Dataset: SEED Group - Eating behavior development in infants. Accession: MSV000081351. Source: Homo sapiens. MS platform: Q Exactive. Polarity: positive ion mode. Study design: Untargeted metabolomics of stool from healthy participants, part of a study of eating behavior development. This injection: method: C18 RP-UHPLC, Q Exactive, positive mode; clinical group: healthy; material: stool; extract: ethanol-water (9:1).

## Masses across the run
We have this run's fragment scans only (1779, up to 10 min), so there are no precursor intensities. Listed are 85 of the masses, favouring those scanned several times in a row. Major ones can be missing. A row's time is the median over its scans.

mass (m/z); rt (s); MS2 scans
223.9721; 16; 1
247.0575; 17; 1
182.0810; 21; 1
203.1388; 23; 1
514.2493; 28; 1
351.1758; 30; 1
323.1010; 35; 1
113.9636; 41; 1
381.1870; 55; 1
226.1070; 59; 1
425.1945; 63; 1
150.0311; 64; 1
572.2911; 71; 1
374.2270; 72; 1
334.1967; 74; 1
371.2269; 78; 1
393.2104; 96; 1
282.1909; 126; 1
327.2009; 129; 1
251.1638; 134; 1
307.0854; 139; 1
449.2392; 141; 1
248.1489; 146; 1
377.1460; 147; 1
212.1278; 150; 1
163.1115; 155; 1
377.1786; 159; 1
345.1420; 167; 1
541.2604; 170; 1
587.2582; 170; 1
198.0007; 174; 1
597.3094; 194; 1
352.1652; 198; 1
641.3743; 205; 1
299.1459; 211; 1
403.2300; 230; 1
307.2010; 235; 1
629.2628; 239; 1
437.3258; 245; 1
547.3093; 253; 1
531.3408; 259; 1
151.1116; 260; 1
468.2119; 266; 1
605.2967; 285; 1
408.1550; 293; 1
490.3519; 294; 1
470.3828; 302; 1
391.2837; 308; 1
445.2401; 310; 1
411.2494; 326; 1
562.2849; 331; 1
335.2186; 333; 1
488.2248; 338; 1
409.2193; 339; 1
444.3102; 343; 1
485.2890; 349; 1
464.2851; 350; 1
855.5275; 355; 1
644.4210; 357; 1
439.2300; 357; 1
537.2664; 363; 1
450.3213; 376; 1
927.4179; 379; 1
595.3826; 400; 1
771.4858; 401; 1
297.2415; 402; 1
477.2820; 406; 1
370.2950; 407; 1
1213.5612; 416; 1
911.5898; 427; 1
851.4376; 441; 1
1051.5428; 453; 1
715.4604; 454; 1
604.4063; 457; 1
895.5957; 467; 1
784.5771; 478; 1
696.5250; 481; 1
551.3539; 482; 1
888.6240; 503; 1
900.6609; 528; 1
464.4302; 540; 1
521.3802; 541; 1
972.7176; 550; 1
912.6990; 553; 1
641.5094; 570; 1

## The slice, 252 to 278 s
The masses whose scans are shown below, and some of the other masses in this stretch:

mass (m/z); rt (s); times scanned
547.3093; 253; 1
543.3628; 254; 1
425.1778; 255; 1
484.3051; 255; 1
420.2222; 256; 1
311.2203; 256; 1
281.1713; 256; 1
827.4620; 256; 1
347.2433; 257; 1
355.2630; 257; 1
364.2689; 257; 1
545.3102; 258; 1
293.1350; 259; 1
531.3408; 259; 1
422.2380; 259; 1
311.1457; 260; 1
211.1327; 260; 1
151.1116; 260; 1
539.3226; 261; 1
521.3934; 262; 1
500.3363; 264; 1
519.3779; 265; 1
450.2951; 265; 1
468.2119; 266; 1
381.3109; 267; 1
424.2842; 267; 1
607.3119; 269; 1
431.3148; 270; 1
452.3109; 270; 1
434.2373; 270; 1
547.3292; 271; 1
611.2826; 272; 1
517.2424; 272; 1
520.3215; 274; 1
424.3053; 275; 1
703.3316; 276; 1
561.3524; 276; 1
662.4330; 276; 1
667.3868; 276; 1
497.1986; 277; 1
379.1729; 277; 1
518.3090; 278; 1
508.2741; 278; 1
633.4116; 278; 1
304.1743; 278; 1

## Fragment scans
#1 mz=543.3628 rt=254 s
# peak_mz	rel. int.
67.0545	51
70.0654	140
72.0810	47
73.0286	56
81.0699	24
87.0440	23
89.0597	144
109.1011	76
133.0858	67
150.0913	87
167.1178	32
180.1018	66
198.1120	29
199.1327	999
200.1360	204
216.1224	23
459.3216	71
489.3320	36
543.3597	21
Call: Tentative composition C28H51N2O8+. Estimated probability 0.60.
Peak assignments: 67.0545 C5H7+ | 70.0654 C4H8N+ | 72.0810 C4H10N+ | 73.0286 C3H5O2+ | 109.1011 C8H13+ | 150.0913 C9H12NO+ | 180.1018 C10H14NO2+ | 199.1327 C11H19O3+ | 459.3216 C27H43N2O4+ | 543.3597 C28H51N2O8+ precursor

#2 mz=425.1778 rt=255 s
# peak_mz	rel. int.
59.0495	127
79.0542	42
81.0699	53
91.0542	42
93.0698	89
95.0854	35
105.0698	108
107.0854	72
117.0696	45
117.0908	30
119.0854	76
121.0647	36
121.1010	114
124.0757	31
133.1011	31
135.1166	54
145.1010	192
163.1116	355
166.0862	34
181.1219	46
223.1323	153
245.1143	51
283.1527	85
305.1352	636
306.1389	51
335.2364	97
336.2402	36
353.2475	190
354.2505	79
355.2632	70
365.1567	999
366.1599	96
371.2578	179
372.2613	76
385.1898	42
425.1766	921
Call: Ion C19H30NaO9+, likely [M+Na]+ of C19H30O9; structure open. Estimated probability 0.95.
Structure candidates for C19H30O9 [M+Na]+, most likely first: CCC(OC(C)=O)C(C)C1OC(OC(C)=O)(C(=O)OC)CC(OC(C)=O)C1C 0.07 | CC(=O)OCC(OC(C)=O)C(OC(C)=O)C1OC(C)(C)CC(OC(C)=O)C1C 0.05 | CCC(OC(C)=O)C(OC(C)=O)C1OC(C)(C(=O)OC)CC(OC(C)=O)C1C 0.04 | CCC(OC(C)=O)C(OC(C)=O)C1OC(OC(C)=O)(C(=O)OC)CC(C)C1C 0.04 | none of these 0.80
Peak assignments: 59.0495 C3H7O+ | 79.0542 C6H7+ | 81.0699 C6H9+ | 91.0542 C7H7+ | 93.0698 C7H9+ | 105.0698 C8H9+ | 107.0854 C8H11+ | 117.0696 C9H9+ | 119.0854 C9H11+ | 121.1010 C9H13+ | 135.1166 C10H15+ | 145.1010 C11H13+ | 163.1116 C11H15O+ | 181.1219 C11H17O2+ | 223.1323 C13H19O3+ | 245.1143 C13H18NaO3+ | 305.1352 C15H22NaO5+ | 365.1567 C17H26NaO7+ (loss of C2H4O2) | 425.1766 C19H30NaO9+ precursor

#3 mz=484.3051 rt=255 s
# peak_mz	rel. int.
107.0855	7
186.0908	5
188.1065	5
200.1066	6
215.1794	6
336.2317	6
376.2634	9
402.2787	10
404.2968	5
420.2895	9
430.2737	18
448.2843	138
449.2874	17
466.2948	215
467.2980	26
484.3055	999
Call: Composition C29H42NO5+; not identified further. Estimated probability 0.97.
Peak assignments: 376.2634 C26H34NO+ | 402.2787 C28H36NO+ | 420.2895 C28H38NO2+ (loss of CH2O2 + H2O) | 430.2737 C29H36NO2+ (loss of 3 H2O) | 448.2843 C29H38NO3+ (loss of 2 H2O) | 466.2948 C29H40NO4+ (loss of H2O) | 484.3055 C29H42NO5+ precursor

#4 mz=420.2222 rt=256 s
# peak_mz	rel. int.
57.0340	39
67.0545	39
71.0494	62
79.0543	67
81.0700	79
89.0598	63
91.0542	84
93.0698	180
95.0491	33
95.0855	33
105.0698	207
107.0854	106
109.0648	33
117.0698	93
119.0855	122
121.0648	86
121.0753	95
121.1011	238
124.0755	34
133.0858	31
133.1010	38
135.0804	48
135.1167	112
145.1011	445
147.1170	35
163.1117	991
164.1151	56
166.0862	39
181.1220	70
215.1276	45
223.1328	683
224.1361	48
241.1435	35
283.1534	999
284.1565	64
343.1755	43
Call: Appears at about the same time as scan 2, and the two masses fit one molecule, C19H30O9, as [M+Na]+ there and [M+NH4]+ here. That would make the ion C19H34NO9+.
Structure candidates for C19H30O9 [M+NH4]+, most likely first: CC(=O)OCC(OC(C)=O)C(OC(C)=O)C1OC(C)(C)CC(OC(C)=O)C1C 0.07 | CCC(OC(C)=O)C(C)C1OC(OC(C)=O)(C(=O)OC)CC(OC(C)=O)C1C 0.03 | none of these 0.90
Peak assignments: 71.0494 C4H7O+ | 79.0543 C6H7+ | 81.0700 C6H9+ | 89.0598 C4H9O2+ | 91.0542 C7H7+ | 93.0698 C7H9+ | 105.0698 C8H9+ | 107.0854 C8H11+ | 117.0698 C9H9+ | 119.0855 C9H11+ | 121.0648 C8H9O+ | 121.1011 C9H13+ | 135.0804 C9H11O+ | 135.1167 C10H15+ | 145.1011 C11H13+ | 163.1117 C11H15O+ | 181.1220 C11H17O2+ | 215.1276 C11H19O4+ | 223.1328 C13H19O3+ | 283.1534 C15H23O5+ | 343.1755 C17H27O7+ (loss of C2H7NO2)

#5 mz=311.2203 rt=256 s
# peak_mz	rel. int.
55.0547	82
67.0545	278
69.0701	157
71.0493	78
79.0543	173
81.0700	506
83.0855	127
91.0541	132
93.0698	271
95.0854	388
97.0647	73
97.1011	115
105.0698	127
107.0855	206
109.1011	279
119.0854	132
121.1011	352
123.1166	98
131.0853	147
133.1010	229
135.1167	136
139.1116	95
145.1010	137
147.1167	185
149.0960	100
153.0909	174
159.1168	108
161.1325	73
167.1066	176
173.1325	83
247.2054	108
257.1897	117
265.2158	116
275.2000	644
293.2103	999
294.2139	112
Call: Composition C18H31O4+; not identified further. Estimated probability 1.00. Class: Fatty Acyls.
Peak assignments: 55.0547 C4H7+ | 67.0545 C5H7+ | 69.0701 C5H9+ | 71.0493 C4H7O+ | 79.0543 C6H7+ | 81.0700 C6H9+ | 83.0855 C6H11+ | 91.0541 C7H7+ | 93.0698 C7H9+ | 95.0854 C7H11+ | 97.0647 C6H9O+ | 97.1011 C7H13+ | 105.0698 C8H9+ | 107.0855 C8H11+ | 109.1011 C8H13+ | 119.0854 C9H11+ | 121.1011 C9H13+ | 123.1166 C9H15+ | 131.0853 C10H11+ | 135.1167 C10H15+ | 139.1116 C9H15O+ | 145.1010 C11H13+ | 147.1167 C11H15+ | 149.0960 C10H13O+ | 153.0909 C9H13O2+ | 159.1168 C12H15+ | 161.1325 C12H17+ | 167.1066 C10H15O2+ | 247.2054 C17H27O+ (loss of CH2O2 + H2O) | 257.1897 C18H25O+ (loss of 3 H2O) | 265.2158 C17H29O2+ (loss of CH2O2) | 275.2000 C18H27O2+ (loss of 2 H2O) | 293.2103 C18H29O3+ (loss of H2O)

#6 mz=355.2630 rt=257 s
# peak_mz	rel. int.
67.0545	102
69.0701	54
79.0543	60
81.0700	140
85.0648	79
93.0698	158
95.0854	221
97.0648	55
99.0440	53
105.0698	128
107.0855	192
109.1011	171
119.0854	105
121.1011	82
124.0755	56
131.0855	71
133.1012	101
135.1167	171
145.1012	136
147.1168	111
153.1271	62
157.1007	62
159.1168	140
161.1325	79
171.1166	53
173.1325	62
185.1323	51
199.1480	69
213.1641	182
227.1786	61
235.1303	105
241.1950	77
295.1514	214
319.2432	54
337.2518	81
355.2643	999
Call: Composition C24H35O2+; not identified further. Estimated probability 1.00. Class: Steroids and steroid derivatives.
Structure candidates for C24H38O4 [M+H-2H2O]+, most likely first: Apocholic acid, CC(CCC(=O)O)C1CCC2=C3CCC4CC(O)CCC4(C)C3CC(O)C21C 0.33 | CC(CCC(=O)O)C1CCC2C3C(O)CC4CCC=CC4(C)C3CC(O)C12C 0.11 | none of these 0.56
Peak assignments: 67.0545 C5H7+ | 69.0701 C5H9+ | 79.0543 C6H7+ | 81.0700 C6H9+ | 85.0648 C5H9O+ | 93.0698 C7H9+ | 95.0854 C7H11+ | 97.0648 C6H9O+ | 99.0440 C5H7O2+ | 105.0698 C8H9+ | 107.0855 C8H11+ | 109.1011 C8H13+ | 119.0854 C9H11+ | 121.1011 C9H13+ | 131.0855 C10H11+ | 135.1167 C10H15+ | 145.1012 C11H13+ | 147.1168 C11H15+ | 153.1271 C10H17O+ | 157.1007 C12H13+ | 159.1168 C12H15+ | 161.1325 C12H17+ | 171.1166 C13H15+ | 173.1325 C13H17+ | 185.1323 C14H17+ | 199.1480 C15H19+ | 213.1641 C16H21+ | 227.1786 C17H23+ | 241.1950 C18H25+ | 319.2432 C24H31+ (loss of 2 H2O) | 337.2518 C24H33O+ (loss of H2O) | 355.2643 C24H35O2+ precursor

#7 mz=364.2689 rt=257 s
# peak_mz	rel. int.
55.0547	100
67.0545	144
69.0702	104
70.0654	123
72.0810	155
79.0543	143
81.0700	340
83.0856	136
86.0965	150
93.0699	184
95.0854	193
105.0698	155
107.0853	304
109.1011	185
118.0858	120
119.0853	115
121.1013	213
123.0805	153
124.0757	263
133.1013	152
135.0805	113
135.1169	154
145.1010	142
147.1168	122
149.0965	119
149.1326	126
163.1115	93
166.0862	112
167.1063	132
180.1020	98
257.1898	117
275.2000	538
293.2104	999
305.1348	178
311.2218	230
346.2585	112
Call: Composition C18H38NO6+; not identified further. Estimated probability 1.00.
Peak assignments: 55.0547 C4H7+ | 67.0545 C5H7+ | 69.0702 C5H9+ | 79.0543 C6H7+ | 81.0700 C6H9+ | 83.0856 C6H11+ | 93.0699 C7H9+ | 95.0854 C7H11+ | 105.0698 C8H9+ | 107.0853 C8H11+ | 109.1011 C8H13+ | 119.0853 C9H11+ | 121.1013 C9H13+ | 123.0805 C8H11O+ | 135.0805 C9H11O+ | 135.1169 C10H15+ | 145.1010 C11H13+ | 147.1168 C11H15+ | 149.0965 C10H13O+ | 149.1326 C11H17+ | 163.1115 C11H15O+ | 166.0862 C9H12NO2+ | 167.1063 C10H15O2+ | 180.1020 C10H14NO2+ | 275.2000 C18H27O2+ | 293.2104 C18H29O3+ | 311.2218 C18H31O4+ (loss of 2 H2O + NH3) | 346.2585 C18H36NO5+ (loss of H2O)

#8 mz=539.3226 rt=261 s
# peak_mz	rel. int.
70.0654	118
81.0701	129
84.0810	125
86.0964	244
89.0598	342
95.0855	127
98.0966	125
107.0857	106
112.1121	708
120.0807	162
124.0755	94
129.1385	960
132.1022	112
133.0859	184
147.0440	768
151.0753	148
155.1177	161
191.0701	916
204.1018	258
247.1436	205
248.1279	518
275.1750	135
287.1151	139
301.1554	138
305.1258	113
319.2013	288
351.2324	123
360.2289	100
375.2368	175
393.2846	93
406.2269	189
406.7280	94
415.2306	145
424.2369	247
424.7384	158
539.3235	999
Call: Ion C30H43N4O5+, likely [M+H]+ of C30H42N4O5; structure open. Estimated probability 0.77.
Structure candidates for C30H42N4O5 [M+H]+, most likely first: COc1ccc(C=CC(=O)N2CCCCNCCCNC(c3ccc(O)cc3)CC(=O)NCCC2)cc1OC (in silico) 0.11 | none of these 0.89
Peak assignments: 70.0654 C4H8N+ | 81.0701 C6H9+ | 84.0810 C5H10N+ | 86.0964 C5H12N+ | 95.0855 C7H11+ | 98.0966 C6H12N+ | 107.0857 C8H11+ | 112.1121 C7H14N+ | 120.0807 C8H10N+ | 124.0755 C7H10NO+ | 129.1385 C7H17N2+ | 132.1022 C6H14NO2+ | 147.0440 C9H7O2+ | 151.0753 C9H11O2+ | 155.1177 C8H15N2O+ | 191.0701 C11H11O3+ | 204.1018 C12H14NO2+ | 247.1436 C14H19N2O2+ | 248.1279 C14H18NO3+ | 275.1750 C16H23N2O2+ | 301.1554 C17H21N2O3+ | 319.2013 C18H27N2O3+ | 351.2324 C24H31O2+ | 360.2289 C20H30N3O3+ | 375.2368 C20H31N4O3+ | 393.2846 C21H37N4O3+ | 406.2269 C28H28N3+ | 424.2369 C28H30N3O+ | 539.3235 C30H43N4O5+ precursor

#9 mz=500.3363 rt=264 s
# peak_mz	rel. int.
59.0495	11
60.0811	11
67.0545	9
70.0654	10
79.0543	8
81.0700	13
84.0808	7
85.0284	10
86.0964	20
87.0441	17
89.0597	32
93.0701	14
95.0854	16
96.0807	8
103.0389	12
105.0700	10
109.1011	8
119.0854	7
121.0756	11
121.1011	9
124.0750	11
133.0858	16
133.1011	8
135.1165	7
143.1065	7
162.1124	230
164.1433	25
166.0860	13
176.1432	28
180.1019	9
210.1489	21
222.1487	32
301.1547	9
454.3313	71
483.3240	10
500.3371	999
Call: Tentative composition C30H46NO5+. Estimated probability 0.90.
Peak assignments: 59.0495 C3H7O+ | 60.0811 C3H10N+ | 70.0654 C4H8N+ | 81.0700 C6H9+ | 85.0284 C4H5O2+ | 86.0964 C5H12N+ | 87.0441 C4H7O2+ | 93.0701 C7H9+ | 95.0854 C7H11+ | 103.0389 C4H7O3+ | 105.0700 C8H9+ | 124.0750 C7H10NO+ | 162.1124 C7H16NO3+ | 164.1433 C11H18N+ | 166.0860 C9H12NO2+ | 176.1432 C12H18N+ | 210.1489 C12H20NO2+ | 222.1487 C13H20NO2+ | 454.3313 C29H44NO3+ (loss of CH2O2) | 500.3371 C30H46NO5+ precursor

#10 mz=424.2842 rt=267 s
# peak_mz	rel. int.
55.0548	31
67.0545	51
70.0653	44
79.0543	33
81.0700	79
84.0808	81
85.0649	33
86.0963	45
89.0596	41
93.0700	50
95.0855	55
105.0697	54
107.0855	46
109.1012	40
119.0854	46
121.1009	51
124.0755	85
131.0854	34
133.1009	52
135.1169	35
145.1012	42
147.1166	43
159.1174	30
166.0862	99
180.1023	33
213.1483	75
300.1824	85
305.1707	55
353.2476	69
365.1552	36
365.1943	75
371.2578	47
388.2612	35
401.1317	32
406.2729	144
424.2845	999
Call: Tentative composition C27H38NO3+. Estimated probability 0.59.
Peak assignments: 55.0548 C4H7+ | 67.0545 C5H7+ | 70.0653 C4H8N+ | 79.0543 C6H7+ | 81.0700 C6H9+ | 84.0808 C5H10N+ | 85.0649 C5H9O+ | 86.0963 C5H12N+ | 93.0700 C7H9+ | 95.0855 C7H11+ | 105.0697 C8H9+ | 107.0855 C8H11+ | 109.1012 C8H13+ | 119.0854 C9H11+ | 121.1009 C9H13+ | 124.0755 C7H10NO+ | 131.0854 C10H11+ | 135.1169 C10H15+ | 145.1012 C11H13+ | 147.1166 C11H15+ | 159.1174 C12H15+ | 166.0862 C9H12NO2+ | 180.1023 C10H14NO2+ | 213.1483 C12H21O3+ | 353.2476 C24H33O2+ (loss of C3H5NO) | 371.2578 C24H35O3+ (loss of C3H3N) | 388.2612 C27H34NO+ (loss of 2 H2O) | 406.2729 C27H36NO2+ (loss of H2O) | 424.2845 C27H38NO3+ precursor

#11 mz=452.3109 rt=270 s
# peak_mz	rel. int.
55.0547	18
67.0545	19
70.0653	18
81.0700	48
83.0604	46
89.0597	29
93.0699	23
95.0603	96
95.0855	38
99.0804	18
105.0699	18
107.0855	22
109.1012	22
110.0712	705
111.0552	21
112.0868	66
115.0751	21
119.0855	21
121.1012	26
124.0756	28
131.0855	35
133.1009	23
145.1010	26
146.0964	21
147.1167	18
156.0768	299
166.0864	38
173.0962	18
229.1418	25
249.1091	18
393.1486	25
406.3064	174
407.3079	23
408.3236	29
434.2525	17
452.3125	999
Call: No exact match. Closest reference: His-CA, CC(CCC(=O)NC(Cc1c[nH]cn1)C(=O)O)C1CCC2C3C(O)CC4CC(O)CCC4(C)C3CC(O)C12C ([M+H-H2O]+ 528.3432), shifted by -76.0313 (-C6H4). That gives C24H42N3O5+. The scaffold is a hypothesis.
Peak assignments: 55.0547 C4H7+ | 67.0545 C5H7+ | 81.0700 C6H9+ | 83.0604 C4H7N2+ | 93.0699 C7H9+ | 95.0603 C5H7N2+ | 95.0855 C7H11+ | 105.0699 C8H9+ | 107.0855 C8H11+ | 109.1012 C8H13+ | 110.0712 C5H8N3+ | 112.0868 C5H10N3+ | 119.0855 C9H11+ | 121.1012 C9H13+ | 131.0855 C10H11+ | 145.1010 C11H13+ | 147.1167 C11H15+ | 156.0768 C6H10N3O2+ | 452.3125 C24H42N3O5+ precursor

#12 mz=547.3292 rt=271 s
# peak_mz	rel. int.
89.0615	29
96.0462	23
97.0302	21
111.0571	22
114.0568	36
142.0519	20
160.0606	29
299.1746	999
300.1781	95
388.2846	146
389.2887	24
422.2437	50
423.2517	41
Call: Tentative composition C32H43N4O4+. A better scan would help confirm this. Estimated probability 0.72.
Peak assignments: 299.1746 C18H23N2O2+ | 388.2846 C24H38NO3+ | 422.2437 C25H32N3O3+ | 423.2517 C27H35O4+

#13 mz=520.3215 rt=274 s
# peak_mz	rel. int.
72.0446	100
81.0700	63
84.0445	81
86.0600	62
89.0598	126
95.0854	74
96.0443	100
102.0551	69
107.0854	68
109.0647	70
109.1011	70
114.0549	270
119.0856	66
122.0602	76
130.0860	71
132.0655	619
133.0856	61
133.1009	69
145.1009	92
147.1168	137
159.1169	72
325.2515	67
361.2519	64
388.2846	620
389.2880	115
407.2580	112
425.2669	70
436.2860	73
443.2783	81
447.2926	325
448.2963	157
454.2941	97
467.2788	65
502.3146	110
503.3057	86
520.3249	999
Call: By mass alone: 159.1169 C12H15+, 147.1168 C11H15+, 145.1009 C11H13+, 132.0655 C5H10NO3+, 122.0602 C7H8NO+, 119.0856 C9H11+, 114.0549 C5H8NO2+, 109.1011 C8H13+, 107.0854 C8H11+, 102.0551 C4H8NO2+, 95.0854 C7H11+, 89.0598 C4H9O2+, 86.0600 C4H8NO+, 84.0445 C4H6NO+, 81.0700 C6H9+, 72.0446 C3H6NO+. Possible markers: 89.0598 (polyethylene glycol unit).

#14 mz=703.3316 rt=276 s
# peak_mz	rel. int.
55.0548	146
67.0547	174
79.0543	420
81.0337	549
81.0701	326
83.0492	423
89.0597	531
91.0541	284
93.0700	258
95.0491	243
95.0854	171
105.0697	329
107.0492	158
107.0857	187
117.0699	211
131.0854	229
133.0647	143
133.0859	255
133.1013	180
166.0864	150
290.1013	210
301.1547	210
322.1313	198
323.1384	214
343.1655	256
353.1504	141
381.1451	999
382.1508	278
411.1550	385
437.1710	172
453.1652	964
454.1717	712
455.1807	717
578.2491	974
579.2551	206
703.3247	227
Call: By mass alone: 131.0854 C10H11+, 117.0699 C9H9+, 107.0857 C8H11+, 107.0492 C7H7O+, 105.0697 C8H9+, 95.0854 C7H11+, 93.0700 C7H9+, 91.0541 C7H7+, 89.0597 C4H9O2+, 83.0492 C5H7O+, 81.0701 C6H9+, 81.0337 C5H5O+, 79.0543 C6H7+, 67.0547 C5H7+, 55.0548 C4H7+. Possible markers: 91.0541 (benzyl or tropylium), 89.0597 (polyethylene glycol unit).

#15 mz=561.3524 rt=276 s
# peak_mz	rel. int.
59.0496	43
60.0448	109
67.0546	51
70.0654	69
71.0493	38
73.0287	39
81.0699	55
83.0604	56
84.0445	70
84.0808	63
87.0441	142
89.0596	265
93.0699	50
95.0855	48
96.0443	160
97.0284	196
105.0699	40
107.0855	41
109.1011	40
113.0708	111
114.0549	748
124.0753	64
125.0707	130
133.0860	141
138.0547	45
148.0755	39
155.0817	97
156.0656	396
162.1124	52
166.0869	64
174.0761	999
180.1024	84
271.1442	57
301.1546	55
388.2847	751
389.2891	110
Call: By mass alone: 166.0869 C9H12NO2+, 156.0656 C7H10NO3+, 114.0549 C5H8NO2+, 113.0708 C5H9N2O+, 93.0699 C7H9+, 89.0596 C4H9O2+, 87.0441 C4H7O2+, 84.0808 C5H10N+, 84.0445 C4H6NO+, 83.0604 C4H7N2+, 81.0699 C6H9+, 70.0654 C4H8N+, 67.0546 C5H7+, 60.0448 C2H6NO+. Possible markers: 89.0596 (polyethylene glycol unit). Ranked ion formulas (unconfirmed): C31H49N2O7+ 0.28.

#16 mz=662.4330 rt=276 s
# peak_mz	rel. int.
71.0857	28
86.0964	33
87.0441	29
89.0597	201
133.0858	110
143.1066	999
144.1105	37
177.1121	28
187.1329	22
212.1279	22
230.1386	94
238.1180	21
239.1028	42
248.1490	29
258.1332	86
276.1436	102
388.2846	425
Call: Likely CCCCCC(=O)OCCOCCOCCOCCOCCOCCOCCOCCOCCOCCOCCOCCO (C30H60O14, [M+NH4]+). Estimated probability 0.71. Class: Fatty Acyls.
Structure candidates for C30H60O14 [M+NH4]+, most likely first: CCCCCC(=O)OCCOCCOCCOCCOCCOCCOCCOCCOCCOCCOCCOCCO 0.71 | none of these 0.29
Peak assignments: 89.0597 C4H9O2+ (piece *CCOCCO) | 143.1066 C8H15O2+ (piece *CCOC(=O)CCCCC) | 230.1386 C11H20NO4+ | 258.1332 C12H20NO5+ | 276.1436 C12H22NO6+

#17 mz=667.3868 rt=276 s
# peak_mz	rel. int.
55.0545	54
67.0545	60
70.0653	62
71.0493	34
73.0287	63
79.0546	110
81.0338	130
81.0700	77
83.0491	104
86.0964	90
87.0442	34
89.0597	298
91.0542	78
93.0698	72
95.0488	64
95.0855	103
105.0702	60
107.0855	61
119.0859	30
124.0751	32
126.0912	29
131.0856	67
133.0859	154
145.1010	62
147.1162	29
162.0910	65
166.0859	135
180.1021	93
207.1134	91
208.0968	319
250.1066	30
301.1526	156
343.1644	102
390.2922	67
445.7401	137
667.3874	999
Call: Comes out with scan 16, and the two masses fit one molecule, C30H60O14, as [M+NH4]+ there and [M+Na]+ here. Going by this scan only: By mass alone: 147.1162 C11H15+, 145.1010 C11H13+, 131.0856 C10H11+, 119.0859 C9H11+, 107.0855 C8H11+, 105.0702 C8H9+, 95.0855 C7H11+, 93.0698 C7H9+, 91.0542 C7H7+, 89.0597 C4H9O2+, 87.0442 C4H7O2+, 86.0964 C5H12N+, 81.0700 C6H9+, 81.0338 C5H5O+, 79.0546 C6H7+, 73.0287 C3H5O2+, 71.0493 C4H7O+, 70.0653 C4H8N+, 67.0545 C5H7+, 55.0545 C4H7+. Possible markers: 91.0542 (benzyl or tropylium), 89.0597 (polyethylene glycol unit), 86.0964 (leucine or isoleucine immonium).

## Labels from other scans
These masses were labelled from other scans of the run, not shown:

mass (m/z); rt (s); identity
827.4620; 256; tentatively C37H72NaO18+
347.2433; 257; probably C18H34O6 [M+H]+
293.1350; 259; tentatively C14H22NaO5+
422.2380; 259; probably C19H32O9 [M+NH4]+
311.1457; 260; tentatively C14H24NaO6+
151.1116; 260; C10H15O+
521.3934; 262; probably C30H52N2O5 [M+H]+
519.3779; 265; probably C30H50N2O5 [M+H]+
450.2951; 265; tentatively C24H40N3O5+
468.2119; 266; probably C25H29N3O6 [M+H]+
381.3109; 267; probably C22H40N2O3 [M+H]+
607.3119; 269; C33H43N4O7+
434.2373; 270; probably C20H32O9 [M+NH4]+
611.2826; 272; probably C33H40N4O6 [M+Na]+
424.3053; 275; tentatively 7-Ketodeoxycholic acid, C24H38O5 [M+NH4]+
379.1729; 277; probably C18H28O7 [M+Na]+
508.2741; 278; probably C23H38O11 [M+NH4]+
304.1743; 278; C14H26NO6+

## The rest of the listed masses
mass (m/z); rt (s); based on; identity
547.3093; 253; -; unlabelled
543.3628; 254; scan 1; tentatively C28H51N2O8+
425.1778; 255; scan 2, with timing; probably [M+Na]+ of the molecule that gives 420.2222 (C19H30O9)
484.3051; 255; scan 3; C29H42NO5+
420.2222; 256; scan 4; probably C19H30O9 [M+NH4]+
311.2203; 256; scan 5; C18H31O4+
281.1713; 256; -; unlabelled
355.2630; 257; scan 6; C24H35O2+
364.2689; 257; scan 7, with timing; probably [M+NH4]+ of the molecule that gives 347.2433 (C18H34O6)
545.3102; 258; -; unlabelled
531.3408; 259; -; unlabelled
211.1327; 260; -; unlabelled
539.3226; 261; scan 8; probably C30H42N4O5 [M+H]+
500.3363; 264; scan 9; tentatively C30H46NO5+
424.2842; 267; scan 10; tentatively C27H38NO3+
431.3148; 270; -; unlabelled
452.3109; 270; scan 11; C24H42N3O5+
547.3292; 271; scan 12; tentatively C32H43N4O4+
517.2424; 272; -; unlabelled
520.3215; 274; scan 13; unlabelled
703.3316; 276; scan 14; unlabelled
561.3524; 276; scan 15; unlabelled
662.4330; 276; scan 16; likely CCCCCC(=O)OCCOCCOCCOCCOCCOCCOCCOCCOCCOCCOCCOCCO, C30H60O14 [M+NH4]+, usually a lab contaminant
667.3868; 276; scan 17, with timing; probably [M+Na]+ of the molecule that gives 662.4330 (C30H60O14), usually a lab contaminant
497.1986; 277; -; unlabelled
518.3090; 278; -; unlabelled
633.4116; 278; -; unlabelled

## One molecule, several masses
- At 256 s, 2 masses probably come from one molecule, C19H30O9: 420.2222 [M+NH4]+ and 425.1778 [M+Na]+.
- At 257 s, 2 masses probably come from one molecule, C18H34O6: 347.2433 [M+H]+ and 364.2689 [M+NH4]+.
- At 276 s, 2 masses probably come from one molecule, likely CCCCCC(=O)OCCOCCOCCOCCOCCOCCOCCOCCOCCOCCOCCOCCO (C30H60O14), usually a lab contaminant: 662.4330 [M+NH4]+ and 667.3868 [M+Na]+.